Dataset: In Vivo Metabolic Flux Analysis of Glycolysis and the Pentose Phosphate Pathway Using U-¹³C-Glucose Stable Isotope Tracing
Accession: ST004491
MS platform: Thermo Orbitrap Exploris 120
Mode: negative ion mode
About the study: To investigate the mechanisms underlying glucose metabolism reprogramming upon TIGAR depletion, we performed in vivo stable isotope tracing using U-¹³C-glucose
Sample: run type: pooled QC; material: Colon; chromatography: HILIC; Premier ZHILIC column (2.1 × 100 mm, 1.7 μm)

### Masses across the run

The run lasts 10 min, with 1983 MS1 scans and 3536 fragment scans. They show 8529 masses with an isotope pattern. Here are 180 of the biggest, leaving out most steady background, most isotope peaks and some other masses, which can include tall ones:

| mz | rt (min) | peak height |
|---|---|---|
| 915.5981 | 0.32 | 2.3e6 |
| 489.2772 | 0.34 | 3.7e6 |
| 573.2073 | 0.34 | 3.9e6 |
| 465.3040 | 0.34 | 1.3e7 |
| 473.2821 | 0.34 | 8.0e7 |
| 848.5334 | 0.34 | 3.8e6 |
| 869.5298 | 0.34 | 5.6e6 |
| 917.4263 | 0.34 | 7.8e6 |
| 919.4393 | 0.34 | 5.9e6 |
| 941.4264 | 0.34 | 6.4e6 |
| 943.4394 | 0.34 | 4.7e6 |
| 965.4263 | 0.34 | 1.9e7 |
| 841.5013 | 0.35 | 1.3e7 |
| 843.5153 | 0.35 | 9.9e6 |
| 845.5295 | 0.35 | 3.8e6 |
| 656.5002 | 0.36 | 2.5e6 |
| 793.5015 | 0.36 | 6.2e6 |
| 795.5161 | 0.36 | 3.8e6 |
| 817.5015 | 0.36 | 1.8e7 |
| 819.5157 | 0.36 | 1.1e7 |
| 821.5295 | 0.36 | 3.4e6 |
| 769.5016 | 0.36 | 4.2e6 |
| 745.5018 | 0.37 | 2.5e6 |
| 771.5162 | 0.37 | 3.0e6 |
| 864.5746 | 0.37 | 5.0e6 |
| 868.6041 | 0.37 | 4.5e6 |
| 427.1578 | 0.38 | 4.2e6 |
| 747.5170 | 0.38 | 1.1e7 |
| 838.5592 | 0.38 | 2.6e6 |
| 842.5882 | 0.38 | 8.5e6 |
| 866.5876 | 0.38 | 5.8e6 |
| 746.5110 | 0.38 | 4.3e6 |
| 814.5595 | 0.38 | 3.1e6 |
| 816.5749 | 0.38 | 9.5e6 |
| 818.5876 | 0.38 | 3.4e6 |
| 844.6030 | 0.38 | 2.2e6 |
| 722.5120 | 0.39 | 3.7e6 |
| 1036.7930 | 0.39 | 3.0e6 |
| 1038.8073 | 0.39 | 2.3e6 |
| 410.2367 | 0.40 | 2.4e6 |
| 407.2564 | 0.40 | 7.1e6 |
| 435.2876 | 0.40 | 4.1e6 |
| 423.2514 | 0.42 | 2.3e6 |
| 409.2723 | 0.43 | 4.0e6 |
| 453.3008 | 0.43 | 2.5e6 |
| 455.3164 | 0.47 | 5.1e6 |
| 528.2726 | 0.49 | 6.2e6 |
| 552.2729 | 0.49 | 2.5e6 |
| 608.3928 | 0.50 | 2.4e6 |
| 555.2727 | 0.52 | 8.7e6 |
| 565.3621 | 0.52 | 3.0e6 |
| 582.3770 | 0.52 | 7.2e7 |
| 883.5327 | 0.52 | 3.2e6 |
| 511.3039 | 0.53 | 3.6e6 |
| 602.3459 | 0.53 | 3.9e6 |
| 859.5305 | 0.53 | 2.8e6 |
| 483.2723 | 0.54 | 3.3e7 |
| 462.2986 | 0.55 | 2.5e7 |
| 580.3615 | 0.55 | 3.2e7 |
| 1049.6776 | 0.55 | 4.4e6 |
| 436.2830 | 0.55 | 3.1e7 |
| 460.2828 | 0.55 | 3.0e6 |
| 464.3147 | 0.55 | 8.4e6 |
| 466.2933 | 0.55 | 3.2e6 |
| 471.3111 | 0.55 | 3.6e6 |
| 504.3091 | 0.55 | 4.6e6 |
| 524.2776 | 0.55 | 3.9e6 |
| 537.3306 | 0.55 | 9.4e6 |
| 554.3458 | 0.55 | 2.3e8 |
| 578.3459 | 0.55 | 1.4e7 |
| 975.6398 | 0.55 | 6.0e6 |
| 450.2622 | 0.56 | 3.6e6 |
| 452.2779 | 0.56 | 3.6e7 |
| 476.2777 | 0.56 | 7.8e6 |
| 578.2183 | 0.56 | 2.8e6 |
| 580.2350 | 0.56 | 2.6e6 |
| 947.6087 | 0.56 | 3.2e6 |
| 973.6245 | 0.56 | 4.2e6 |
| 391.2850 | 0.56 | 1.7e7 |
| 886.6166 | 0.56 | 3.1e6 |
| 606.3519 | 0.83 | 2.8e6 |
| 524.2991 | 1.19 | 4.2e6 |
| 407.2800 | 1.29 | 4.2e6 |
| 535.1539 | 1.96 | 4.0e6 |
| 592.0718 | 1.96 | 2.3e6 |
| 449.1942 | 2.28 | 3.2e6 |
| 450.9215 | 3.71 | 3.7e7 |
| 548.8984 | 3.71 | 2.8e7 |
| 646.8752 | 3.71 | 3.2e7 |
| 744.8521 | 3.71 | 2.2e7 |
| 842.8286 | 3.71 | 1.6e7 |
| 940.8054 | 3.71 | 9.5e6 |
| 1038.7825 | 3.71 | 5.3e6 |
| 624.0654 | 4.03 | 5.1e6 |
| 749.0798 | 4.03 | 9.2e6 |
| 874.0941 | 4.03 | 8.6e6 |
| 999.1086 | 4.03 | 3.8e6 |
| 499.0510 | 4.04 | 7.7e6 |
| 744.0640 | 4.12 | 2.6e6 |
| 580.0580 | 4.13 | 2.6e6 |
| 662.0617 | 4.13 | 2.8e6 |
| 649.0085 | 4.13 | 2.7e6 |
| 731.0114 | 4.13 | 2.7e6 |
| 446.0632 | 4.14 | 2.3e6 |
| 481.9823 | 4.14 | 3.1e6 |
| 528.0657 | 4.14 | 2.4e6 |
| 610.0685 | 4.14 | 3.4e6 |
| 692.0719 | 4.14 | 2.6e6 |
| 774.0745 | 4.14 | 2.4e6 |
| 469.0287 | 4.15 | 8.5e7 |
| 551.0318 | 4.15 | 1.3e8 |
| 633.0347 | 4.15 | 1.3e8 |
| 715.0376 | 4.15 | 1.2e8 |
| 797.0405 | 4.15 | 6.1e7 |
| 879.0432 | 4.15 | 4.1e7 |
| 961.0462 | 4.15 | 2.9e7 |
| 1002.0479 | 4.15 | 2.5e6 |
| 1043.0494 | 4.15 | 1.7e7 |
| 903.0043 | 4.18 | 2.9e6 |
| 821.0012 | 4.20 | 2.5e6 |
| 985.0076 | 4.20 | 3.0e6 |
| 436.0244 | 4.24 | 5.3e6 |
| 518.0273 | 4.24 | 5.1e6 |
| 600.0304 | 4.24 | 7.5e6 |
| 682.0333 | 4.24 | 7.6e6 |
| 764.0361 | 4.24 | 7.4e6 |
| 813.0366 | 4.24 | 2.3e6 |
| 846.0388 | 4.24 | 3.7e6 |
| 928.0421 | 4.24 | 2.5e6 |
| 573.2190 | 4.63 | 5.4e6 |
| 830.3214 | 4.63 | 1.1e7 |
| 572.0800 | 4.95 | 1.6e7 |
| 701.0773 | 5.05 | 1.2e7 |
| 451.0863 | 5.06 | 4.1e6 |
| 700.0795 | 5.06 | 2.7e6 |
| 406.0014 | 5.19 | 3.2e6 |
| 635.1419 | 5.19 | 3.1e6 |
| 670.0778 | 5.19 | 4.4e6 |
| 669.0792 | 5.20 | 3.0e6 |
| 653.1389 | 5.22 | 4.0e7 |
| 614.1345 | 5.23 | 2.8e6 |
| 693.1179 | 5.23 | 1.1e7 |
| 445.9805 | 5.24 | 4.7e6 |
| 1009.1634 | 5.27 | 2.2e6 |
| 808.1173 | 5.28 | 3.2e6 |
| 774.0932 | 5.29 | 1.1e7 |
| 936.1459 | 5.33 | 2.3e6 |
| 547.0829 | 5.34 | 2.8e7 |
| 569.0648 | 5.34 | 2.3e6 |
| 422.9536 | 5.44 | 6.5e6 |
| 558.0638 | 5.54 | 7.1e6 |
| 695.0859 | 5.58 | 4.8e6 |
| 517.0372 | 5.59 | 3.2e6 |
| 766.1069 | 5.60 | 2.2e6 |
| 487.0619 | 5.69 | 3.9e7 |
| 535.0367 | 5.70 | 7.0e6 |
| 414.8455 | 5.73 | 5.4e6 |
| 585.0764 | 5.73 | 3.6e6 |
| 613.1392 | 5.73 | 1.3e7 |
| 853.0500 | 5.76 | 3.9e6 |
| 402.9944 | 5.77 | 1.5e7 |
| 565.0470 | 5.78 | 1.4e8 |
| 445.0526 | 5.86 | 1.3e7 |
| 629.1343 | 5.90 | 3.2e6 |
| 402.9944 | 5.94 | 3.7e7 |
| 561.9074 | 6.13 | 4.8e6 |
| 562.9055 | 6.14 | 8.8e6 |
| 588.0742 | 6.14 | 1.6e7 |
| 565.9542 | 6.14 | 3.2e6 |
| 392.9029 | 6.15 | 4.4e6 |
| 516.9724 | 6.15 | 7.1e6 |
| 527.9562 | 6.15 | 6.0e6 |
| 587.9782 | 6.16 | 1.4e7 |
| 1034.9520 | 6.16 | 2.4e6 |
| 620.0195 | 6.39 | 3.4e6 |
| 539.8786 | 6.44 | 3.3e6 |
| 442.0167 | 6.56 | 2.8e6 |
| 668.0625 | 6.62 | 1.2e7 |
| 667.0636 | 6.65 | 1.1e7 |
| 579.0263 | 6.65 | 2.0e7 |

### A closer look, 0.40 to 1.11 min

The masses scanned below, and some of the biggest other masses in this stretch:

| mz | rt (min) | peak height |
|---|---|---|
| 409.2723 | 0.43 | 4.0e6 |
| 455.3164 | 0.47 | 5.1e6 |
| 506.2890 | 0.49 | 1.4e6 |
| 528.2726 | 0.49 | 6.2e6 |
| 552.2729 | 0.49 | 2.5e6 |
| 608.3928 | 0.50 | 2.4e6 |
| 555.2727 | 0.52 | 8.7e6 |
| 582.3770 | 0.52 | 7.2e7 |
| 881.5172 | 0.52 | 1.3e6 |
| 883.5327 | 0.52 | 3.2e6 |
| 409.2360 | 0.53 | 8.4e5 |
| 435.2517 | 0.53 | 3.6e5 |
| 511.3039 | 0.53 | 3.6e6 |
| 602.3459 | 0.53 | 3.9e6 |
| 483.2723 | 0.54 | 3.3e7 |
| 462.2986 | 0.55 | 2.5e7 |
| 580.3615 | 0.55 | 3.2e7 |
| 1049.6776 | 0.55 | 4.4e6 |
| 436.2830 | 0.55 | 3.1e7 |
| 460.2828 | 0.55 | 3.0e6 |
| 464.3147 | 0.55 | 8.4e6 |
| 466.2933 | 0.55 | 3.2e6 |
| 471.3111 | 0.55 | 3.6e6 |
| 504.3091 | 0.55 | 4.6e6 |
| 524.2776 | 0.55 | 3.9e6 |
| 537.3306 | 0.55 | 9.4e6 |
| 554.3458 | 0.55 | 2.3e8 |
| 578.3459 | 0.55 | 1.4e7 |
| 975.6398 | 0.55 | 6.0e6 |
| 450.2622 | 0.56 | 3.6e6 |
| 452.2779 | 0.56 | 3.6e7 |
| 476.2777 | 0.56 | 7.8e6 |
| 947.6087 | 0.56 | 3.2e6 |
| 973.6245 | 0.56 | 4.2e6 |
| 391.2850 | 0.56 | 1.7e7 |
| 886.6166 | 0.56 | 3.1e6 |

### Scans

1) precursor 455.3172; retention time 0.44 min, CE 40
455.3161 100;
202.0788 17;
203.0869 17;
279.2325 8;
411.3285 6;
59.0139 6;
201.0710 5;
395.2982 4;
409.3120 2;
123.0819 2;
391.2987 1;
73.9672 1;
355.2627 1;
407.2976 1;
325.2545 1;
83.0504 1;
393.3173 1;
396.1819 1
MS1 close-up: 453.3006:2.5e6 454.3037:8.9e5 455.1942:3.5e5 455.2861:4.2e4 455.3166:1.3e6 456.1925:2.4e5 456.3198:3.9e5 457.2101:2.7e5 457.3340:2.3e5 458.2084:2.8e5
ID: Ion formula C29H43O4-; adduct and structure open. This scan alone may not settle the call.
Annotated peaks:
59.0139 = C2H3O2-
83.0504 = C5H7O-
123.0819 = C8H11O-
279.2325 = C18H31O2-
325.2545 = C23H33O-
393.3173 = C28H41O- loss of CH2O3
409.3120 = C28H41O2- loss of CH2O2
455.3161 = precursor

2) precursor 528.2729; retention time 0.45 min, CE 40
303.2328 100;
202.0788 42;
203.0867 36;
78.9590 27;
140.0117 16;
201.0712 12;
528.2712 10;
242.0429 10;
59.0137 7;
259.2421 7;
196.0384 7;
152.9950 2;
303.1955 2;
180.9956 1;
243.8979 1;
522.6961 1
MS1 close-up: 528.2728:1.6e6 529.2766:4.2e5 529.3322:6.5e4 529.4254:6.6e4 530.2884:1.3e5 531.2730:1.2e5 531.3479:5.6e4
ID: Ion formula probably C26H43NO8P-.
Structure candidates for C26H44NO8P [M-H]-, most likely first:
CCCCCC=CCC=CCC=CCC=CCCCC(=O)OC(COC=O)COP(=O)(O)OCCN (in silico) (0.13)
CCCCCC=CCC=CCC=CCC=CCCCC(=O)OCC(COP(=O)(O)OCCN)OC=O (in silico) (0.03)
none of these (0.84)
Annotated peaks:
59.0137 = C2H3O2-
78.9590 = O3P-
140.0117 = C2H7NO4P-
196.0384 = C5H11NO5P-
242.0429 = C6H13NO7P-
303.2328 = C20H31O2-
528.2712 = precursor

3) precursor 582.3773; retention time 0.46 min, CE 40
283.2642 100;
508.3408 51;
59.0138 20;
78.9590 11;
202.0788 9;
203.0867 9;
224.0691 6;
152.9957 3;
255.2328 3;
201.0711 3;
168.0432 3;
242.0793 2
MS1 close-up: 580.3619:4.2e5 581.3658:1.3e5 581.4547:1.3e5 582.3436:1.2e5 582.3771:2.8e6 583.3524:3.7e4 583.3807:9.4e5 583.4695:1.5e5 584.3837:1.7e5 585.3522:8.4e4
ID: Tentative: LPC 18:0 (C26H54NO7P, [M+CH3COO]-).
Annotated peaks:
78.9590 = O3P-
152.9957 = C3H6O5P-
168.0432 = C4H11NO4P-
224.0691 = C7H15NO5P-
242.0793 = C7H17NO6P-
283.2642 = C18H35O2-
508.3408 = C25H51NO7P- loss of C3H6O2

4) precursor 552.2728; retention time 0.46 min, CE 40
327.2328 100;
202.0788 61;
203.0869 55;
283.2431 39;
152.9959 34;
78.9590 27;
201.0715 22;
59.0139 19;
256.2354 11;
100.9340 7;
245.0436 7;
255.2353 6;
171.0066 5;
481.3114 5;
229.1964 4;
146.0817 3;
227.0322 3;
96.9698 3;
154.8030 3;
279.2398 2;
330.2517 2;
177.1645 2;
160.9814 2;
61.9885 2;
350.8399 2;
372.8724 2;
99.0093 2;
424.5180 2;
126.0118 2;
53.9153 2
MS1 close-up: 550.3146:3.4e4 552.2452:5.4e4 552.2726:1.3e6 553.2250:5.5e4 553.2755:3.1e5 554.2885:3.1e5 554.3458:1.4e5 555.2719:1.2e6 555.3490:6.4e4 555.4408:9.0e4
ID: Ranked ion formulas (unconfirmed): C28H43NO8P-, score 0.86. If right, neutral C28H44NO8P, [M-H]-. Under C28H43NO8P-: assigned ions: 327.2328 C22H31O2-, 283.2431 C21H31-, 245.0436 C6H14O8P-, 171.0066 C3H8O6P-, 152.9959 C3H6O5P-, 78.9590 O3P-, 59.0139 C2H3O2-. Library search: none.

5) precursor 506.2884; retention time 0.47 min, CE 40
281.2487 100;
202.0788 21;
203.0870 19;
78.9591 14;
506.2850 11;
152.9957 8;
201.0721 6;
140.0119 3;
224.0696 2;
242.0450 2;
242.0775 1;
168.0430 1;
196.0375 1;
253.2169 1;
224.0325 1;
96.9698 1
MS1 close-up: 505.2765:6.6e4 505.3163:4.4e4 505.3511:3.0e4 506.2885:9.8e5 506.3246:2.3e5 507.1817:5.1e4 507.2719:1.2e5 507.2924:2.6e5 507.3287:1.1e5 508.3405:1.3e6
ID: Ion C24H45NO8P-, likely [M-H]- of C24H46NO8P; structure open. Likely class: Glycerophospholipids.
Structure candidates for C24H46NO8P [M-H]-, most likely first:
CCCCCCCCC=CCCCCCCCC(=O)OCC(COP(=O)(O)OCCN)OC=O (in silico) (0.09)
CCCCCCCCC=CCCCCCCCC(=O)OC(COC=O)COP(=O)(O)OCCN (in silico) (0.08)
none of these (0.83)
Annotated peaks:
78.9591 = O3P-
152.9957 = C3H6O5P-
281.2487 = C18H33O2-
506.2850 = precursor

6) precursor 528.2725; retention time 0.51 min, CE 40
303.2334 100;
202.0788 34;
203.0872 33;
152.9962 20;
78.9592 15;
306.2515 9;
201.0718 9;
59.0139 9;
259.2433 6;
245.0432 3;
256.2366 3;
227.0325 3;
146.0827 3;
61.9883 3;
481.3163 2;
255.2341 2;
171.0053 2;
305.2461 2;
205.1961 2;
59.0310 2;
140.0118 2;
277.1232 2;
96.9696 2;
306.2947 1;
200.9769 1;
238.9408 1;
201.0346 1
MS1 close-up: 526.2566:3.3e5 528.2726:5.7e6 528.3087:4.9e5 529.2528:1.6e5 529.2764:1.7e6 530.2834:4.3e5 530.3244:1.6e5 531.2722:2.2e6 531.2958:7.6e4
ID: Comes out with scan 5, and the two masses fit one molecule, C24H46NO8P, as [M-H]- there and [M+Na-2H]- here. From this scan alone: Ion formula probably C26H43NO8P-.
Structure candidates for C26H44NO8P [M-H]-, most likely first:
CCCCCC=CCC=CCC=CCC=CCCCC(=O)OC(COC=O)COP(=O)(O)OCCN (in silico) (0.13)
CCCCCC=CCC=CCC=CCC=CCCCC(=O)OCC(COP(=O)(O)OCCN)OC=O (in silico) (0.03)
none of these (0.84)
Annotated peaks:
59.0139 = C2H3O2-
78.9592 = O3P-
152.9962 = C3H6O5P-
259.2433 = C19H31-
303.2334 = C20H31O2-

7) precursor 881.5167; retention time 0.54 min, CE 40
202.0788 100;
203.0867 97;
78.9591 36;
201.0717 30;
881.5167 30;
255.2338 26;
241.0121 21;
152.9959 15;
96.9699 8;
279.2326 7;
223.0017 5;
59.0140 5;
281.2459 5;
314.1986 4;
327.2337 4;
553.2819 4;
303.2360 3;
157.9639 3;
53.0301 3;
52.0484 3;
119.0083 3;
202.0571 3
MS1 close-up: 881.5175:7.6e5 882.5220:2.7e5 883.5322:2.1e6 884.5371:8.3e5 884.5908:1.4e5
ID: PI 16:0_22:6, C47H79O13P, [M-H]-; phosphatidylinositol by its class-specific fragments.
Annotated peaks:
59.0140 = C2H3O2-
78.9591 = O3P-
96.9699 = H2O4P-
152.9959 = C3H6O5P-
223.0017 = C6H8O7P-
241.0121 = C6H10O8P-
255.2338 = C16H31O2-
279.2326 = C18H31O2-
881.5167 = precursor

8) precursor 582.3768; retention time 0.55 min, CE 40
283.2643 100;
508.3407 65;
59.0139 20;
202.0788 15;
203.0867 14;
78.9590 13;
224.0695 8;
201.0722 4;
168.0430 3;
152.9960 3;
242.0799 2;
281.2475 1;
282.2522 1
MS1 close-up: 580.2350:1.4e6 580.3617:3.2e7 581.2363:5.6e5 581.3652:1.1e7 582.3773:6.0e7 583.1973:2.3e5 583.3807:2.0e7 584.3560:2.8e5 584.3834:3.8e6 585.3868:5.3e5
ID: Tentative: LPC 18:0 (C26H54NO7P, [M+CH3COO]-).
Annotated peaks:
78.9590 = O3P-
152.9960 = C3H6O5P-
168.0430 = C4H11NO4P-
224.0695 = C7H15NO5P-
242.0799 = C7H17NO6P-
283.2643 = C18H35O2-
508.3407 = C25H51NO7P- loss of C3H6O2

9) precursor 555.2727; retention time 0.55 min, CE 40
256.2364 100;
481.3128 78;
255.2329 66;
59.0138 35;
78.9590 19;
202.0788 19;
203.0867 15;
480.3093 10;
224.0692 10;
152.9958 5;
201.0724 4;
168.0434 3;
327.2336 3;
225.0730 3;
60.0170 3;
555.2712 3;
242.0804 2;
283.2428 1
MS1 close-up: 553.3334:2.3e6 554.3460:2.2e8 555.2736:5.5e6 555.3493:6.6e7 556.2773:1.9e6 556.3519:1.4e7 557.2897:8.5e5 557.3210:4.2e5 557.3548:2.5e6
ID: Ion formula probably C28H44O9P-. This spectrum alone may not be enough to confirm it. Much of the strong signal is not assigned to this ion. The spectrum may be mixed.

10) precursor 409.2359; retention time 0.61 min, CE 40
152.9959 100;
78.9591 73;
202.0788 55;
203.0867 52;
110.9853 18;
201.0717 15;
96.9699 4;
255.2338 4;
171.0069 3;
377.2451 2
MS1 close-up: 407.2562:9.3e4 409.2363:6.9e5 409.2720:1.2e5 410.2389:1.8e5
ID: Tentatively the lipid LPA 16:0 (C19H39O7P, [M-H]-).
Annotated peaks:
78.9591 = O3P-
96.9699 = H2O4P-
110.9853 = CH4O4P-
152.9959 = C3H6O5P-

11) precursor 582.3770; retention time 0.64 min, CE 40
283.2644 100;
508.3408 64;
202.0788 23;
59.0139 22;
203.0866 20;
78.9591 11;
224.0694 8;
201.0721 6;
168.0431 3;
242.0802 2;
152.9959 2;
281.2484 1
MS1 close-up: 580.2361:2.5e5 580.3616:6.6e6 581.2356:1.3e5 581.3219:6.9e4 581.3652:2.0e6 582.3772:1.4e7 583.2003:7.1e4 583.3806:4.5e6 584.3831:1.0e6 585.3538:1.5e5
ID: Level 3: C26H54NO7P | [M+CH3COO]- | LPC 18:0 or isomer.
Annotated peaks:
78.9591 = O3P-
152.9959 = C3H6O5P-
168.0431 = C4H11NO4P-
224.0694 = C7H15NO5P-
242.0802 = C7H17NO6P-
283.2644 = C18H35O2-
508.3408 = C25H51NO7P- loss of C3H6O2

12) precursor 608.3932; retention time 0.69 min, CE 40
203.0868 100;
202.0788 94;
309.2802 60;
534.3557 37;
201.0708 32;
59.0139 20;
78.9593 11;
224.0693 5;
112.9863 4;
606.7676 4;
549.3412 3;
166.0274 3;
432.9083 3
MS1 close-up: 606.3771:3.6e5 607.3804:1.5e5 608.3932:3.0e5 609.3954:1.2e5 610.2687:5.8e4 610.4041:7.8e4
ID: Ion formula C30H59NO9P-; adduct and structure open. Likely class: Glycerophospholipids.
Annotated peaks:
59.0139 = C2H3O2-
78.9593 = O3P-
224.0693 = C7H15NO5P-
309.2802 = C20H37O2-
534.3557 = C27H53NO7P- loss of C3H6O2

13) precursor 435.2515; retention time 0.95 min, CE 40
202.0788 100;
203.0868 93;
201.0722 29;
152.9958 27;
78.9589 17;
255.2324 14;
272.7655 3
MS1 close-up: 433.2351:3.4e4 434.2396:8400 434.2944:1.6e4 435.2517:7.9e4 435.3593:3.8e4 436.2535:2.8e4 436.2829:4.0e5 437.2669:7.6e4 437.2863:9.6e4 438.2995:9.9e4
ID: Ranked ion formulas (unconfirmed): C21H40O7P-, score 0.85. If right, neutral C21H41O7P, [M-H]-. Under C21H40O7P-: fragments: 255.2324 C16H31O2-, 152.9958 C3H6O5P-, 78.9589 O3P-. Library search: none.

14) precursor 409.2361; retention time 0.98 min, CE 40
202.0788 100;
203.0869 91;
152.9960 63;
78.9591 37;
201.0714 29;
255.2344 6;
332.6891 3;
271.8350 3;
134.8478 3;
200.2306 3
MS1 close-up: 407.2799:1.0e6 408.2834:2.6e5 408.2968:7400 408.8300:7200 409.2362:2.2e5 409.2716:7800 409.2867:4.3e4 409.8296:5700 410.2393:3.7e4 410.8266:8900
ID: Ion formula C19H38O7P-; adduct and structure open.

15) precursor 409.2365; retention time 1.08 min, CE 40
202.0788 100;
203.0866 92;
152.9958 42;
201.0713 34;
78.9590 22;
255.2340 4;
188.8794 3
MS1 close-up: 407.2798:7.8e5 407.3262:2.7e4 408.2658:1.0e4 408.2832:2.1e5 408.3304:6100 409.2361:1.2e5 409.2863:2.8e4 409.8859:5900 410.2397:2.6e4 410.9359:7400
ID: Ion formula C19H38O7P-; adduct and structure open.

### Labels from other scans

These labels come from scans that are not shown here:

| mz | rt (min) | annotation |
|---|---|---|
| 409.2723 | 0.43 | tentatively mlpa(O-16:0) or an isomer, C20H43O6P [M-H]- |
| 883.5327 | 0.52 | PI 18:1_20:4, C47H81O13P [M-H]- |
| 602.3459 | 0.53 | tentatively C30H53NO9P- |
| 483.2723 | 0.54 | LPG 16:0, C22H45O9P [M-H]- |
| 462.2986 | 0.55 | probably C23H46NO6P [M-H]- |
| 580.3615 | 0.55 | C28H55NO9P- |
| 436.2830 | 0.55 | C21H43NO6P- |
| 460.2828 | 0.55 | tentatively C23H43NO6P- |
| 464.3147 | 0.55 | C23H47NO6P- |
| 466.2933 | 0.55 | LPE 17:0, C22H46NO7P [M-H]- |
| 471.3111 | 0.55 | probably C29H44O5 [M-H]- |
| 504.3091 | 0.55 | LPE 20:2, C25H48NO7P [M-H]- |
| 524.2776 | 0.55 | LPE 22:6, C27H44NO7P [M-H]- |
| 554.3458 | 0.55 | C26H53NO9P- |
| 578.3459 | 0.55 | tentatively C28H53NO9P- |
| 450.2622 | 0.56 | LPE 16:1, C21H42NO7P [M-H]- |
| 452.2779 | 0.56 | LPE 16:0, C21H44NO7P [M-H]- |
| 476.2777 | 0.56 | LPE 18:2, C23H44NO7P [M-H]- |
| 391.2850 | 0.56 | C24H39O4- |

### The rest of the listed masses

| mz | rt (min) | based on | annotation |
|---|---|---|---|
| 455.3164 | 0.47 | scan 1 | probably C29H43O4- |
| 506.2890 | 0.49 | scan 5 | probably C24H46NO8P [M-H]- |
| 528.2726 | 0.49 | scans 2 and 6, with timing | tentatively C26H43NO8P-, though it may just be [M+Na-2H]- of the molecule that gives 506.2890 (C24H46NO8P) |
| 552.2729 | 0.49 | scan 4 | no label |
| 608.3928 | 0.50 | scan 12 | C30H59NO9P- |
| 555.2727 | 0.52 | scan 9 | tentatively C28H44O9P- (the spectrum may be mixed) |
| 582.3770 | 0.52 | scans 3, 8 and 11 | tentatively LPC 18:0 or an isomer, C26H54NO7P [M+CH3COO]- |
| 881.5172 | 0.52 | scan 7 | PI 16:0_22:6, C47H79O13P [M-H]- |
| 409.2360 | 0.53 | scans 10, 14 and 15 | tentatively LPA 16:0, C19H39O7P [M-H]- |
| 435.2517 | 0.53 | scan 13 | no label |
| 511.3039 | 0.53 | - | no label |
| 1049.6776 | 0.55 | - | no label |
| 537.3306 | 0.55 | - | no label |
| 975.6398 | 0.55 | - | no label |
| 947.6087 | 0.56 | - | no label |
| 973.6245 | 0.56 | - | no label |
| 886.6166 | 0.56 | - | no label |